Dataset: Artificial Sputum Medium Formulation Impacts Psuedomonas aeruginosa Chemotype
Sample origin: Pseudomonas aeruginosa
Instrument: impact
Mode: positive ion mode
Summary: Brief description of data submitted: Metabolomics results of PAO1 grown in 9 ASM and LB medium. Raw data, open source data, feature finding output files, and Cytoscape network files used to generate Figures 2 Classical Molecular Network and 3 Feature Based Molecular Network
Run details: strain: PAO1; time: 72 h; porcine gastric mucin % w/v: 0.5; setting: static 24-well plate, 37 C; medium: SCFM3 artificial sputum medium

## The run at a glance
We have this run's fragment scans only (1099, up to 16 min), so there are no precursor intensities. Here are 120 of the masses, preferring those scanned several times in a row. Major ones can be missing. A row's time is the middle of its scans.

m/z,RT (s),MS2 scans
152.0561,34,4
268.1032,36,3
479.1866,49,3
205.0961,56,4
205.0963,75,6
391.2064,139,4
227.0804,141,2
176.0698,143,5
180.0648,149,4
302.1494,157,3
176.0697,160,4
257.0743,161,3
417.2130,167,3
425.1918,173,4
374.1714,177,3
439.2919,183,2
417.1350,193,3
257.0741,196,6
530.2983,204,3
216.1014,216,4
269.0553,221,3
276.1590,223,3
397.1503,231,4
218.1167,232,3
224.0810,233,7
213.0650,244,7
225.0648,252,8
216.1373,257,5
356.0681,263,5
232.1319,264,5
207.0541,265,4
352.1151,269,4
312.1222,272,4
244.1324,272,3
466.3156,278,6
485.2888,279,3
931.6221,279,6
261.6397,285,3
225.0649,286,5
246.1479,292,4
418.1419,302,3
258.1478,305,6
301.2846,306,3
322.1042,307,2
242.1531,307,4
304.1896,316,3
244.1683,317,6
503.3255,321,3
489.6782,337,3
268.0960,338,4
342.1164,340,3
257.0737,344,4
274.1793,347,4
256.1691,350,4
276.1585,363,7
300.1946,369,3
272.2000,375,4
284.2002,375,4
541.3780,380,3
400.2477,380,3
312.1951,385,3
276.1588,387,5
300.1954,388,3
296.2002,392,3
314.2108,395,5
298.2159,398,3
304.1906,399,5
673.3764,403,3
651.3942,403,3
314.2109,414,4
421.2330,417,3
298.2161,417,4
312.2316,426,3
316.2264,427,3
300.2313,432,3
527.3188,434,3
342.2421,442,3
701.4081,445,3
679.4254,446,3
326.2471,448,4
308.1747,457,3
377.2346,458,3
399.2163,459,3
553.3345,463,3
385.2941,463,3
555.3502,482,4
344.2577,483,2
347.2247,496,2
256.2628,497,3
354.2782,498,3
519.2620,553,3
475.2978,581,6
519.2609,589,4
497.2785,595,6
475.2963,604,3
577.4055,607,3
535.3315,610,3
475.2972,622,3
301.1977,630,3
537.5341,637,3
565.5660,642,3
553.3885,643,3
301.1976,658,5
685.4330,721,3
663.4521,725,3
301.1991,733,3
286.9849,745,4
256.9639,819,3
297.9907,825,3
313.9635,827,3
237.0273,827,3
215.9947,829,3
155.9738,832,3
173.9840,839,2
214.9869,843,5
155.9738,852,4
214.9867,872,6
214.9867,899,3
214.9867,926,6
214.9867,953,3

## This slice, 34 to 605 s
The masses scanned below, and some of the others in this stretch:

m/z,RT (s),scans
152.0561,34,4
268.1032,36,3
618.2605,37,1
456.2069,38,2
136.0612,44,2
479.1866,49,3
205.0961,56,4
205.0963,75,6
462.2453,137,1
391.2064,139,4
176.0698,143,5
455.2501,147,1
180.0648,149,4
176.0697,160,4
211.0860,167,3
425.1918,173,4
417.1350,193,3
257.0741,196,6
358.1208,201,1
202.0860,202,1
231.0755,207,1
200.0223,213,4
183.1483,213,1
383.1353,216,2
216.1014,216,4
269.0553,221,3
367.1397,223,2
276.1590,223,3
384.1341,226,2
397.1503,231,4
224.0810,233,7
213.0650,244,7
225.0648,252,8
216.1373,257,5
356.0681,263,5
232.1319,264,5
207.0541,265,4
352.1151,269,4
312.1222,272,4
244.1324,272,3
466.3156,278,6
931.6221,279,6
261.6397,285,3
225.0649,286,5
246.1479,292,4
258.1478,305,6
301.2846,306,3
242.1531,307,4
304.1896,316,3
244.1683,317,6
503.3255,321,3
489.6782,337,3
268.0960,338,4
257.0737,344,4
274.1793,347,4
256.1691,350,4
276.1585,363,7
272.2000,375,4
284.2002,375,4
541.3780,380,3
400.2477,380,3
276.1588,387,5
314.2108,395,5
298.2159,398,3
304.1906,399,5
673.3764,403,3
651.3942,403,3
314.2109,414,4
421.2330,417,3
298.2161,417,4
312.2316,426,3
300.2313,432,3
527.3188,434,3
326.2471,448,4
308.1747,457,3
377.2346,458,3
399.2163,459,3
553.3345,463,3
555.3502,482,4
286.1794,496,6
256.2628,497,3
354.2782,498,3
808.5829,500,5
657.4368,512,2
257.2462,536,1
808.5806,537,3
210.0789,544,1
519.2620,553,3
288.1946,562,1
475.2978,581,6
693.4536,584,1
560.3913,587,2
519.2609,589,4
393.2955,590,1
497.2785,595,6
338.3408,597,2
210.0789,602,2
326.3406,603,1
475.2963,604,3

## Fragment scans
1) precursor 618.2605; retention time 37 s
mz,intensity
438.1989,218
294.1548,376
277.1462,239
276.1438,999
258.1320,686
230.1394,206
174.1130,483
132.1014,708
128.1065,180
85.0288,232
Ion C24H44NO17+, likely [M+H]+ of C24H43NO17; structure open. (p = 0.95).
Assigned peaks:
  m/z 85.0288 C4H5O2+
  m/z 128.1065 C7H14NO+
  m/z 132.1014 C6H14NO2+
  m/z 174.1130 C8H16NO3+
  m/z 230.1394 C11H20NO4+
  m/z 258.1320 C12H20NO5+
  m/z 276.1438 C12H22NO6+
  m/z 294.1548 C12H24NO7+

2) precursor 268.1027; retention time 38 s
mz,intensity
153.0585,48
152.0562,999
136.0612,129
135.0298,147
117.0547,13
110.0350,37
The ion is C10H14N5O4+. (p = 1.00). Likely class: Purine nucleosides.
Assigned peaks:
  m/z 135.0298 C5H3N4O+
  m/z 136.0612 C5H6N5+
  m/z 152.0562 C5H6N5O+

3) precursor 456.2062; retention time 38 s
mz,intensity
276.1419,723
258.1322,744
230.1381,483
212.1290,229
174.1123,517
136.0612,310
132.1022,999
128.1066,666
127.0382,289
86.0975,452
Ion C18H34NO12+, likely [M+H]+ of C18H33NO12; structure open. (p = 0.95).
Assigned peaks:
  m/z 127.0382 C6H7O3+
  m/z 128.1066 C7H14NO+
  m/z 132.1022 C6H14NO2+
  m/z 174.1123 C8H16NO3+
  m/z 230.1381 C11H20NO4+
  m/z 258.1322 C12H20NO5+
  m/z 276.1419 C12H22NO6+
Structure candidates for C18H33NO12 [M+H]+, most likely first:
  CC(C)CC(NC1OC(CO)C(OC2OC(CO)C(O)C(O)C2O)C(O)C1O)C(=O)O 0.16
  none of these 0.84

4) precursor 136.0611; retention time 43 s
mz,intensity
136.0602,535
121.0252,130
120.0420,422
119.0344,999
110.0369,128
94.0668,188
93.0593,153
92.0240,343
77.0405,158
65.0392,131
The ion is C5H6N5+. (p = 1.00). Likely class: Imidazopyrimidines.
Assigned peaks:
  m/z 92.0240 C4H2N3+ (CH4N2 lost)
  m/z 119.0344 C5H3N4+ (NH3 lost)
  m/z 120.0420 C5H4N4+•
  m/z 136.0602 precursor

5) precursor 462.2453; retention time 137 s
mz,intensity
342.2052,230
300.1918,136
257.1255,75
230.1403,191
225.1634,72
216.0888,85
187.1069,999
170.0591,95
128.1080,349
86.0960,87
Losses from the precursor: C6H10O5 to 300.1918. Low-mass fragments fit 86.0960 C5H12N+.

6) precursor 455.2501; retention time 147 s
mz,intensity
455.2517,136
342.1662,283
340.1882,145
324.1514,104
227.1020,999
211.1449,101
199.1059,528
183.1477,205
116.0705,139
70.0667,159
Ion C21H35N4O7+, likely [M+H]+ of C21H34N4O7; structure open. (p = 0.94).
Assigned peaks:
  m/z 116.0705 C5H10NO2+
  m/z 183.1477 C10H19N2O+
  m/z 199.1059 C9H15N2O3+
  m/z 227.1020 C10H15N2O4+
  m/z 455.2517 precursor
Structure candidates for C21H34N4O7 [M+H]+, most likely first:
  CCC(C)C(N)C(=O)N1CCCC1C(=O)NC(CCC(=O)O)C(=O)N1CCCC1C(=O)O (in silico) 0.09
  CC(C)CC(N)C(=O)N1CCCC1C(=O)NC(CCC(=O)O)C(=O)N1CCCC1C(=O)O (in silico) 0.04
  none of these 0.87

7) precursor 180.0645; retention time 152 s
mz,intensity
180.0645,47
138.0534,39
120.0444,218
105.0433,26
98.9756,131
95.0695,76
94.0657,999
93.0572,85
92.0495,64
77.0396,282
Level 2: 4-Acetamidobenzoic acid | C9H9NO3 | [M+H]+ | CC(=O)Nc1ccc(C(=O)O)cc1. Class: Benzenoids > Benzene and substituted derivatives.
Assigned peaks:
  m/z 92.0495 C6H6N+ (C3H4O3 lost)
  m/z 94.0657 C6H8N+ (C3H2O3 lost)
  m/z 120.0444 C7H6NO+ (C2H4O2 lost)
  m/z 180.0645 precursor

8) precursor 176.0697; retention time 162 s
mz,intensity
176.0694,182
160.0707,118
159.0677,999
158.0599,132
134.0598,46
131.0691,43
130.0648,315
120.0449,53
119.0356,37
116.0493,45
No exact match. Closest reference: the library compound, O=C(O)Cn1ccc(=O)c2ccccc21 ([M+H]+ 204.0655), shifted by -27.9949 (-CO). Formula C10H9NO2, [M+H]+. The scaffold is a hypothesis.
Assigned peaks:
  m/z 116.0493 C8H6N+ (C2H4O2 lost)
  m/z 120.0449 C7H6NO+ (C3H4O lost)
  m/z 130.0648 C9H8N+ (CH2O2 lost)
  m/z 158.0599 C10H8NO+ (H2O lost)
  m/z 159.0677 C10H9NO+•
  m/z 176.0694 precursor

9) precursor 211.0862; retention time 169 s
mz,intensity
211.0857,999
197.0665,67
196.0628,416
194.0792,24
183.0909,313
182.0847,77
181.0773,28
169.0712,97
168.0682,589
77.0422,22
The ion is C13H11N2O+. This scan alone may not settle the call. (p = 0.98).
Assigned peaks:
  m/z 168.0682 C11H8N2+•
  m/z 183.0909 C12H11N2+ (CO lost)
  m/z 196.0628 C12H8N2O+•
  m/z 211.0857 precursor

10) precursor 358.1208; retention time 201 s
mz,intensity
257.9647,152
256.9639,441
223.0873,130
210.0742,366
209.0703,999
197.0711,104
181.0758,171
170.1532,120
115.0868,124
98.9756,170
Ion formula probably C18H20N3O3S+. (p = 0.68).
Assigned peaks:
  m/z 115.0868 C5H11N2O+
  m/z 181.0758 C12H9N2+
  m/z 197.0711 C12H9N2O+
  m/z 209.0703 C13H9N2O+
  m/z 223.0873 C14H11N2O+

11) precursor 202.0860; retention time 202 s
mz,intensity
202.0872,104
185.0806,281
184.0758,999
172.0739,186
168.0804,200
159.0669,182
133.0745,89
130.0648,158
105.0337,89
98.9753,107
Tentative formulas, best first: C12H12NO2+, score 0.96. If right, neutral C12H11NO2, [M+H]+. If C12H12NO2+: assigned product ions: 184.0758 C12H10NO+, 130.0648 C9H8N+, 105.0337 C7H5O+. Losses from the precursor: H2O to 184.0758.

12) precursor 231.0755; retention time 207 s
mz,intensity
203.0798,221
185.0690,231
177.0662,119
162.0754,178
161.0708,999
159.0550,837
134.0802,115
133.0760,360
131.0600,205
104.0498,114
Ion C12H11N2O3+, likely [M+H]+ of C12H10N2O3; structure open. This scan alone may not settle the call. (p = 0.72).
Assigned peaks:
  m/z 104.0498 C7H6N+
  m/z 131.0600 C8H7N2+
  m/z 133.0760 C8H9N2+ (C4H2O3 lost)
  m/z 159.0550 C9H7N2O+ (C3H4O2 lost)
  m/z 161.0708 C9H9N2O+ (C3H2O2 lost)
  m/z 177.0662 C9H9N2O2+ (C3H2O lost)
  m/z 203.0798 C11H11N2O2+ (CO lost)

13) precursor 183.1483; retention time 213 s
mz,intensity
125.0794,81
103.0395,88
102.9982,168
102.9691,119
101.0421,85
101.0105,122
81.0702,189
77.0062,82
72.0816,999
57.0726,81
Ion C10H19N2O+, likely [M+H]+ of C10H18N2O; structure open.

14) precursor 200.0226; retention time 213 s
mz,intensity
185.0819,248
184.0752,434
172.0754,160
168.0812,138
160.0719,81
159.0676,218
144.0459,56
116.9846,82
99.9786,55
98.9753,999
Likely calcium adduct ion: CaC6H10NO4+. (p = 0.62)

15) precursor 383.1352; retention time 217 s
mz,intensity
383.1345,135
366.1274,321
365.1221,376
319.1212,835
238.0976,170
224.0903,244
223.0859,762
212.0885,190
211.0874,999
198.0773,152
Losses from the precursor: CH2O2 + H2O to 319.1212.

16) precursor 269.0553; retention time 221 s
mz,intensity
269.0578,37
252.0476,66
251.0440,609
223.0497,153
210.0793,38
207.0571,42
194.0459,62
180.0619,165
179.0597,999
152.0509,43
[M+H]+ of C14H8N2O4. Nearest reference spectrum Phenazine-1,6-dicarboxylic acid, O=C(O)c1cccc2nc3c(C(=O)O)cccc3nc12; the fit is partial, so an isomer is as likely. Belongs to Diazanaphthalenes.
Assigned peaks:
  m/z 179.0597 C12H7N2+ (C2H2O4 lost)
  m/z 223.0497 C13H7N2O2+ (CH2O2 lost)
  m/z 269.0578 precursor

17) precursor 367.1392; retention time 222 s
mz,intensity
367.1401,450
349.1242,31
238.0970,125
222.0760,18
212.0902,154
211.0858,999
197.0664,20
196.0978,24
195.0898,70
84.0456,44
Tentative formulas, best first: C19H19N4O4+, score 0.24. Losses from the precursor: C5H7NO3 to 238.0970.

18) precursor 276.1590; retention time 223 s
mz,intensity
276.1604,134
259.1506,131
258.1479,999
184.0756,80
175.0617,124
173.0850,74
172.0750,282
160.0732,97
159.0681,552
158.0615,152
Ion C16H22NO3+, likely [M+H]+ of C16H21NO3; structure open. This scan alone may not settle the call. (p = 0.76).
Assigned peaks:
  m/z 159.0681 C10H9NO+•
  m/z 172.0750 C11H10NO+
  m/z 175.0617 C10H9NO2+•
  m/z 258.1479 C16H20NO2+ (H2O lost)
  m/z 276.1604 precursor

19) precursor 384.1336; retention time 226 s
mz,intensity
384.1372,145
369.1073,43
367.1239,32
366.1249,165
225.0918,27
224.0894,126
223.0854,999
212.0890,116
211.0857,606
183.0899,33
Ion formula probably C23H18N3O3+. This scan alone may not settle the call. (p = 0.65).
Assigned peaks:
  m/z 211.0857 C13H11N2O+
  m/z 223.0854 C14H11N2O+
  m/z 366.1249 C23H16N3O2+ (H2O lost)
  m/z 384.1372 precursor

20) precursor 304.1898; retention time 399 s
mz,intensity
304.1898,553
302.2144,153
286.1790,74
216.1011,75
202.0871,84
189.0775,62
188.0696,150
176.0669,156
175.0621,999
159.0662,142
The ion is C18H26NO3+. This scan alone may not settle the call. (p = 0.96).
Assigned peaks:
  m/z 175.0621 C10H9NO2+•
  m/z 188.0696 C11H10NO2+
  m/z 216.1011 C13H14NO2+ (C5H12O lost)
  m/z 286.1790 C18H24NO2+ (H2O lost)
  m/z 304.1898 precursor

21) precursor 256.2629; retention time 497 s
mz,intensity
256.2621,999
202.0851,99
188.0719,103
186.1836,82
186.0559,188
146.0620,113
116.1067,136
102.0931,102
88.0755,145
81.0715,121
Ion formula probably C16H34NO+.

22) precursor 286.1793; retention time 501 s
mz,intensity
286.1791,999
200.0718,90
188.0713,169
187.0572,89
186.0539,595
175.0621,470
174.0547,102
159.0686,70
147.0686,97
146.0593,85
Ion C18H24NO2+, likely [M+H]+ of C18H23NO2; structure open. This scan alone may not settle the call. (p = 0.75).
Assigned peaks:
  m/z 146.0593 C9H8NO+
  m/z 174.0547 C10H8NO2+
  m/z 175.0621 C10H9NO2+•
  m/z 186.0539 C11H8NO2+
  m/z 286.1791 precursor
Structure candidates for C18H23NO2 [M+H]+, most likely first:
  1-hydroxy-2-(non-1-en-1-yl)quinolin-4-one, CCCCCCCC=Cc1cc(=O)c2ccccc2n1O 0.11
  3-(3-cyclohexylpropyl)-4-hydroxy-1H-quinolin-2-one, O=c1[nH]c2ccccc2c(O)c1CCCC1CCCCC1 0.04
  none of these 0.85

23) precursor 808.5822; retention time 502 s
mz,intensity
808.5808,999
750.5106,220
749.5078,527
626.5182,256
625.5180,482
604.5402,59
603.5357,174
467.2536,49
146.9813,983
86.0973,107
The ion is C44H84NNaO8P+. (p = 0.95). Likely class: Glycerophospholipids.
Assigned peaks:
  m/z 146.9813 C2H5NaO4P+
  m/z 467.2536 C23H41NaO6P+
  m/z 749.5078 C41H75NaO8P+ (C3H9N lost)
  m/z 808.5808 precursor

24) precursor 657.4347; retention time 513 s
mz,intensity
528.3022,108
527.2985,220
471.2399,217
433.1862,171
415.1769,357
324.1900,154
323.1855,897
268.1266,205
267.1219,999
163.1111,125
Tentatively CC(C)(C)c1cc(CCC(=O)OCC(CO)(CO)COC(=O)CCc2cc(C(C)(C)C)c(O)c(C(C)(C)C)c2)cc(C(C)(C)C)c1O (C39H60O8, [M+H]+). (p = 0.64). Likely class: Benzene and substituted derivatives.
Assigned peaks:
  m/z 163.1111 C11H15O+
  m/z 267.1219 C14H19O5+
  m/z 323.1855 C18H27O5+
  m/z 433.1862 C23H29O8+
  m/z 527.2985 C31H43O7+
Structure candidates for C39H60O8 [M+H]+, most likely first:
  CC(C)(C)c1cc(CCC(=O)OCC(CO)(CO)COC(=O)CCc2cc(C(C)(C)C)c(O)c(C(C)(C)C)c2)cc(C(C)(C)C)c1O 0.64
  CC(C)(C)c1cc(CCC(=O)OCC(C)(COC(=O)CCc2cc(C(C)(C)C)c(O)c(C(C)(C)C)c2)C(O)O)cc(C(C)(C)C)c1O 0.07
  none of these 0.29

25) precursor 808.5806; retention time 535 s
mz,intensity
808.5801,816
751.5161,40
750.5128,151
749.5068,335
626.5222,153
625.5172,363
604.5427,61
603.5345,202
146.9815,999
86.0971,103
Ion C44H84NNaO8P+, likely [M+Na]+ of C44H84NO8P; structure open. (p = 0.71). Likely class: Glycerophospholipids.
Assigned peaks:
  m/z 86.0971 C5H12N+
  m/z 146.9815 C2H5NaO4P+
  m/z 603.5345 C39H71O4+
  m/z 749.5068 C41H75NaO8P+ (C3H9N lost)
  m/z 808.5801 precursor

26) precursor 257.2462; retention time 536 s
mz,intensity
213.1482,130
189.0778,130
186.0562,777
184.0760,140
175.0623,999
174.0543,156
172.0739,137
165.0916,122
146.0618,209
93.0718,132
Ion formula probably C16H33O2+. This scan alone may not settle the call. Much of the strong signal is not assigned to this ion.

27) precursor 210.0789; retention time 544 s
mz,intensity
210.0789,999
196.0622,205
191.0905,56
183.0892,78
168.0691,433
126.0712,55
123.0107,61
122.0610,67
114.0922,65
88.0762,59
Likely calcium adduct ion: CaC9H16NO2+. (p = 0.53)

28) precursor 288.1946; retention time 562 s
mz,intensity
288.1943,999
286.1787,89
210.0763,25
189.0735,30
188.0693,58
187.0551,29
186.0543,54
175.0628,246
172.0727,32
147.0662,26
The ion is C18H26NO2+. This scan alone may not settle the call.

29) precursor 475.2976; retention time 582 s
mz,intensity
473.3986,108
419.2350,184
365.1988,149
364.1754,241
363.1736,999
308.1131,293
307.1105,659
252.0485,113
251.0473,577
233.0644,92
Ion formula probably C28H44O4P+. This scan alone may not settle the call.

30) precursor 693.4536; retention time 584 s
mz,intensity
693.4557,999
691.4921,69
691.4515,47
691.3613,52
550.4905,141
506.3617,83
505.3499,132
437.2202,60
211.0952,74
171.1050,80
Ion formula probably C37H66NaO10+. This scan alone may not settle the call.

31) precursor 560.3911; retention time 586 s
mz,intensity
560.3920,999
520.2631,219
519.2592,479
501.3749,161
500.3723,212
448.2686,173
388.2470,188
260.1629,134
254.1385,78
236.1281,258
Ion C31H55NNaO6+, likely [M+Na]+ of C31H55NO6; structure open. This scan alone may not settle the call. (p = 0.77).
Assigned peaks:
  m/z 236.1281 C13H18NO3+
  m/z 254.1385 C13H20NO4+
  m/z 388.2470 C21H35NNaO4+
  m/z 501.3749 C29H52NNaO4+•
  m/z 560.3920 precursor

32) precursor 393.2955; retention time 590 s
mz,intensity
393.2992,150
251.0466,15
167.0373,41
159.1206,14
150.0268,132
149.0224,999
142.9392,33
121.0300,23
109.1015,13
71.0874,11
The ion is C22H42NaO4+. This scan alone may not settle the call.

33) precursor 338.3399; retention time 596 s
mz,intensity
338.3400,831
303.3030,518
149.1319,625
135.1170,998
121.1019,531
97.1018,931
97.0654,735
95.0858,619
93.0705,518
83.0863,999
Ion C22H44NO+, likely [M+H]+ of C22H43NO; structure open. (p = 0.95).
Assigned peaks:
  m/z 83.0863 C6H11+
  m/z 93.0705 C7H9+
  m/z 95.0858 C7H11+
  m/z 97.0654 C6H9O+
  m/z 97.1018 C7H13+
  m/z 135.1170 C10H15+
  m/z 149.1319 C11H17+
  m/z 303.3030 C22H39+ (H2O + NH3 lost)
  m/z 338.3400 precursor

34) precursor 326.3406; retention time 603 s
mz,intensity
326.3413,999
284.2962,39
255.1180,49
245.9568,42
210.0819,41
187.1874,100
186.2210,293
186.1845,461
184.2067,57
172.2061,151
Ion C21H44NO+, likely [M+H]+ of C21H43NO; structure open. (p = 0.71).
Assigned peaks:
  m/z 172.2061 C11H26N+
  m/z 186.1845 C11H24NO+
  m/z 186.2210 C12H28N+
  m/z 326.3413 precursor

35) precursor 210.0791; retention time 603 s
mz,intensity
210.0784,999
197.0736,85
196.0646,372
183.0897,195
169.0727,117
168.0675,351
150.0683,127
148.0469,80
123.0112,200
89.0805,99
Ion formula probably C7H16NO4S+. This scan alone may not settle the call.

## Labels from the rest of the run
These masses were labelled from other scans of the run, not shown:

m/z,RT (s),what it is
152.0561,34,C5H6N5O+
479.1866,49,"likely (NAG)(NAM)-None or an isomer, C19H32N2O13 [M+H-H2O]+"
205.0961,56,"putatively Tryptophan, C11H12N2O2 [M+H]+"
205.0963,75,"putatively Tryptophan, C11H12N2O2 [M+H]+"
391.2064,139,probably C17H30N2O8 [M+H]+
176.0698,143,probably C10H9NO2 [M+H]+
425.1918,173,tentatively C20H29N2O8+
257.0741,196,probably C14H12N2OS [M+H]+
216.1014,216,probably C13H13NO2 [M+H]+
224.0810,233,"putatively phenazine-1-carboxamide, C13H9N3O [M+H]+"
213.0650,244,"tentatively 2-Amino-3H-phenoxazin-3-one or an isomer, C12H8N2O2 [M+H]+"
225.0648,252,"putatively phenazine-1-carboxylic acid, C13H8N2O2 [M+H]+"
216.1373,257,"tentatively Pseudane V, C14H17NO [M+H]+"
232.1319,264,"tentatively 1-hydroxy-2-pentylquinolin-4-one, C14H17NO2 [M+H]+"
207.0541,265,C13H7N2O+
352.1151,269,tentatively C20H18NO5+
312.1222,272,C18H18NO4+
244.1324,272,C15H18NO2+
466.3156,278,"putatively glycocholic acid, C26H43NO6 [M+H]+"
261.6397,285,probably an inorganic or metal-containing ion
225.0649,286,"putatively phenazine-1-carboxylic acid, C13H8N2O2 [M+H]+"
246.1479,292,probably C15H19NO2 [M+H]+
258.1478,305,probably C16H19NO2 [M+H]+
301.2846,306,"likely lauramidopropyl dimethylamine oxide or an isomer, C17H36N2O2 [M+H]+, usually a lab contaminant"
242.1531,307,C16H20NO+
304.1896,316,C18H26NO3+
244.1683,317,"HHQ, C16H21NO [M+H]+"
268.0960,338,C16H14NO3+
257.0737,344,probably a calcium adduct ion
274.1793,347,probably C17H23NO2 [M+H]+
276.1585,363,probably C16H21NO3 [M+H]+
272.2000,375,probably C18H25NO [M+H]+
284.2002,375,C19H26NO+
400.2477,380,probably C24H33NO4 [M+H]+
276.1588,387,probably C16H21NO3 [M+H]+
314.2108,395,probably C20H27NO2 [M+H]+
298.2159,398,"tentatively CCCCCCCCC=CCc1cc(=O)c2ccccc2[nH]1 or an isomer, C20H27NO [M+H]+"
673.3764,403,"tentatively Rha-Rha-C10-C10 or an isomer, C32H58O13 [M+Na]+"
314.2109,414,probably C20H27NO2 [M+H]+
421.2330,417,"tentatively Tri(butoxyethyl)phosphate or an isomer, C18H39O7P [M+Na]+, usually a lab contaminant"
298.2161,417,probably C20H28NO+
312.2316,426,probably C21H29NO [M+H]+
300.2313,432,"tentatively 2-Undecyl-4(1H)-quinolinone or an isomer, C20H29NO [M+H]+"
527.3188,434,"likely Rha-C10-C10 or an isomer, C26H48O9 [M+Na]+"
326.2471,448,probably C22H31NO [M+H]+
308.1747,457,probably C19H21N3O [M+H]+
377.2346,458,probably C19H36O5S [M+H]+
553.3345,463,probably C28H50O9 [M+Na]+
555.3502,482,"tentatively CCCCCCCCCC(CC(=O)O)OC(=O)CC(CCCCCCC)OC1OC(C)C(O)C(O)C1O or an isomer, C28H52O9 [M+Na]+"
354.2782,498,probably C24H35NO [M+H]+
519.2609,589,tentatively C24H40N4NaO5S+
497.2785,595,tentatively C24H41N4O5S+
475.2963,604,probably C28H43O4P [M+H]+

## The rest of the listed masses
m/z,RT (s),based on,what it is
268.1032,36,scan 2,C10H14N5O4+
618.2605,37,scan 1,probably C24H43NO17 [M+H]+
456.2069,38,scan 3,probably C18H33NO12 [M+H]+
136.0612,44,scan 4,C5H6N5+
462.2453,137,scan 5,unknown
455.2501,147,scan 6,probably C21H34N4O7 [M+H]+
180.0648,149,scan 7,"putatively 4-Acetamidobenzoic acid, C9H9NO3 [M+H]+"
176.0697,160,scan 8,probably C10H9NO2 [M+H]+
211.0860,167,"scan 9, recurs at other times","probably C13H11N2O+ (perhaps background, or a peak's tail)"
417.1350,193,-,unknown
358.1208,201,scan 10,tentatively C18H20N3O3S+
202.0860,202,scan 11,unknown
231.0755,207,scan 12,probably C12H10N2O3 [M+H]+
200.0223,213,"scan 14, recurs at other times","probably a calcium adduct ion (perhaps background, or a peak's tail)"
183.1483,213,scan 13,probably C10H18N2O [M+H]+
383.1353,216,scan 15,unknown
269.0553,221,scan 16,"tentatively Phenazine-1,6-dicarboxylic acid or an isomer, C14H8N2O4 [M+H]+"
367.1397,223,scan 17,unknown
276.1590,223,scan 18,probably C16H21NO3 [M+H]+
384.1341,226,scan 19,tentatively C23H18N3O3+
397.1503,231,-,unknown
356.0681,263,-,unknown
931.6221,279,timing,probably [2M+H]+ of the molecule that gives 466.3156 (putatively glycocholic acid)
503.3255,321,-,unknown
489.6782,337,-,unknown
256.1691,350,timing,probably [M+H-H2O]+ of the molecule that gives 274.1793 (C17H23NO2)
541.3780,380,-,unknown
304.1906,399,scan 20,probably C18H26NO3+
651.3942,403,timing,probably [M+H]+ of the molecule that gives 673.3764 (tentatively Rha-Rha-C10-C10 or an isomer)
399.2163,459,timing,probably [M+Na]+ of the molecule that gives 377.2346 (C19H36O5S)
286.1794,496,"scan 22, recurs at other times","probably C18H23NO2 [M+H]+ (perhaps background, or a peak's tail)"
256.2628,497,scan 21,tentatively C16H34NO+
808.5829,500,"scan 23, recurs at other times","C44H84NNaO8P+ (perhaps background, or a peak's tail)"
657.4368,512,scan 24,"tentatively CC(C)(C)c1cc(CCC(=O)OCC(CO)(CO)COC(=O)CCc2cc(C(C)(C)C)c(O)c(C(C)(C)C)c2)cc(C(C)(C)C)c1O, C39H60O8 [M+H]+, usually a lab contaminant"
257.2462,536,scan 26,tentatively C16H33O2+ (the spectrum may be mixed)
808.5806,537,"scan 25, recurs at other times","probably C44H84NO8P [M+Na]+ (perhaps background, or a peak's tail)"
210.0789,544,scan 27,probably a calcium adduct ion
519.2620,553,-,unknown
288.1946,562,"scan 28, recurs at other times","probably C18H26NO2+ (perhaps background, or a peak's tail)"
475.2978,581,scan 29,tentatively C28H44O4P+
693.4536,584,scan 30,tentatively C37H66NaO10+
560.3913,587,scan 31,probably C31H55NO6 [M+Na]+
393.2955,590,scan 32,probably C22H42NaO4+
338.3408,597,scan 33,probably C22H43NO [M+H]+
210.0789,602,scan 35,tentatively C7H16NO4S+
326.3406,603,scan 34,probably C21H43NO [M+H]+

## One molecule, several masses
- At 278 s, 2 masses probably come from one molecule, putatively glycocholic acid (C26H43NO6): 466.3156 [M+H]+ and 931.6221 [2M+H]+.
- At 347 s, 2 masses probably come from one molecule, C17H23NO2: 274.1793 [M+H]+ and 256.1691 [M+H-H2O]+.
- At 403 s, 2 masses probably come from one molecule, tentatively Rha-Rha-C10-C10 or an isomer (C32H58O13): 673.3764 [M+Na]+ and 651.3942 [M+H]+.
- At 458 s, 2 masses probably come from one molecule, C19H36O5S: 377.2346 [M+H]+ and 399.2163 [M+Na]+.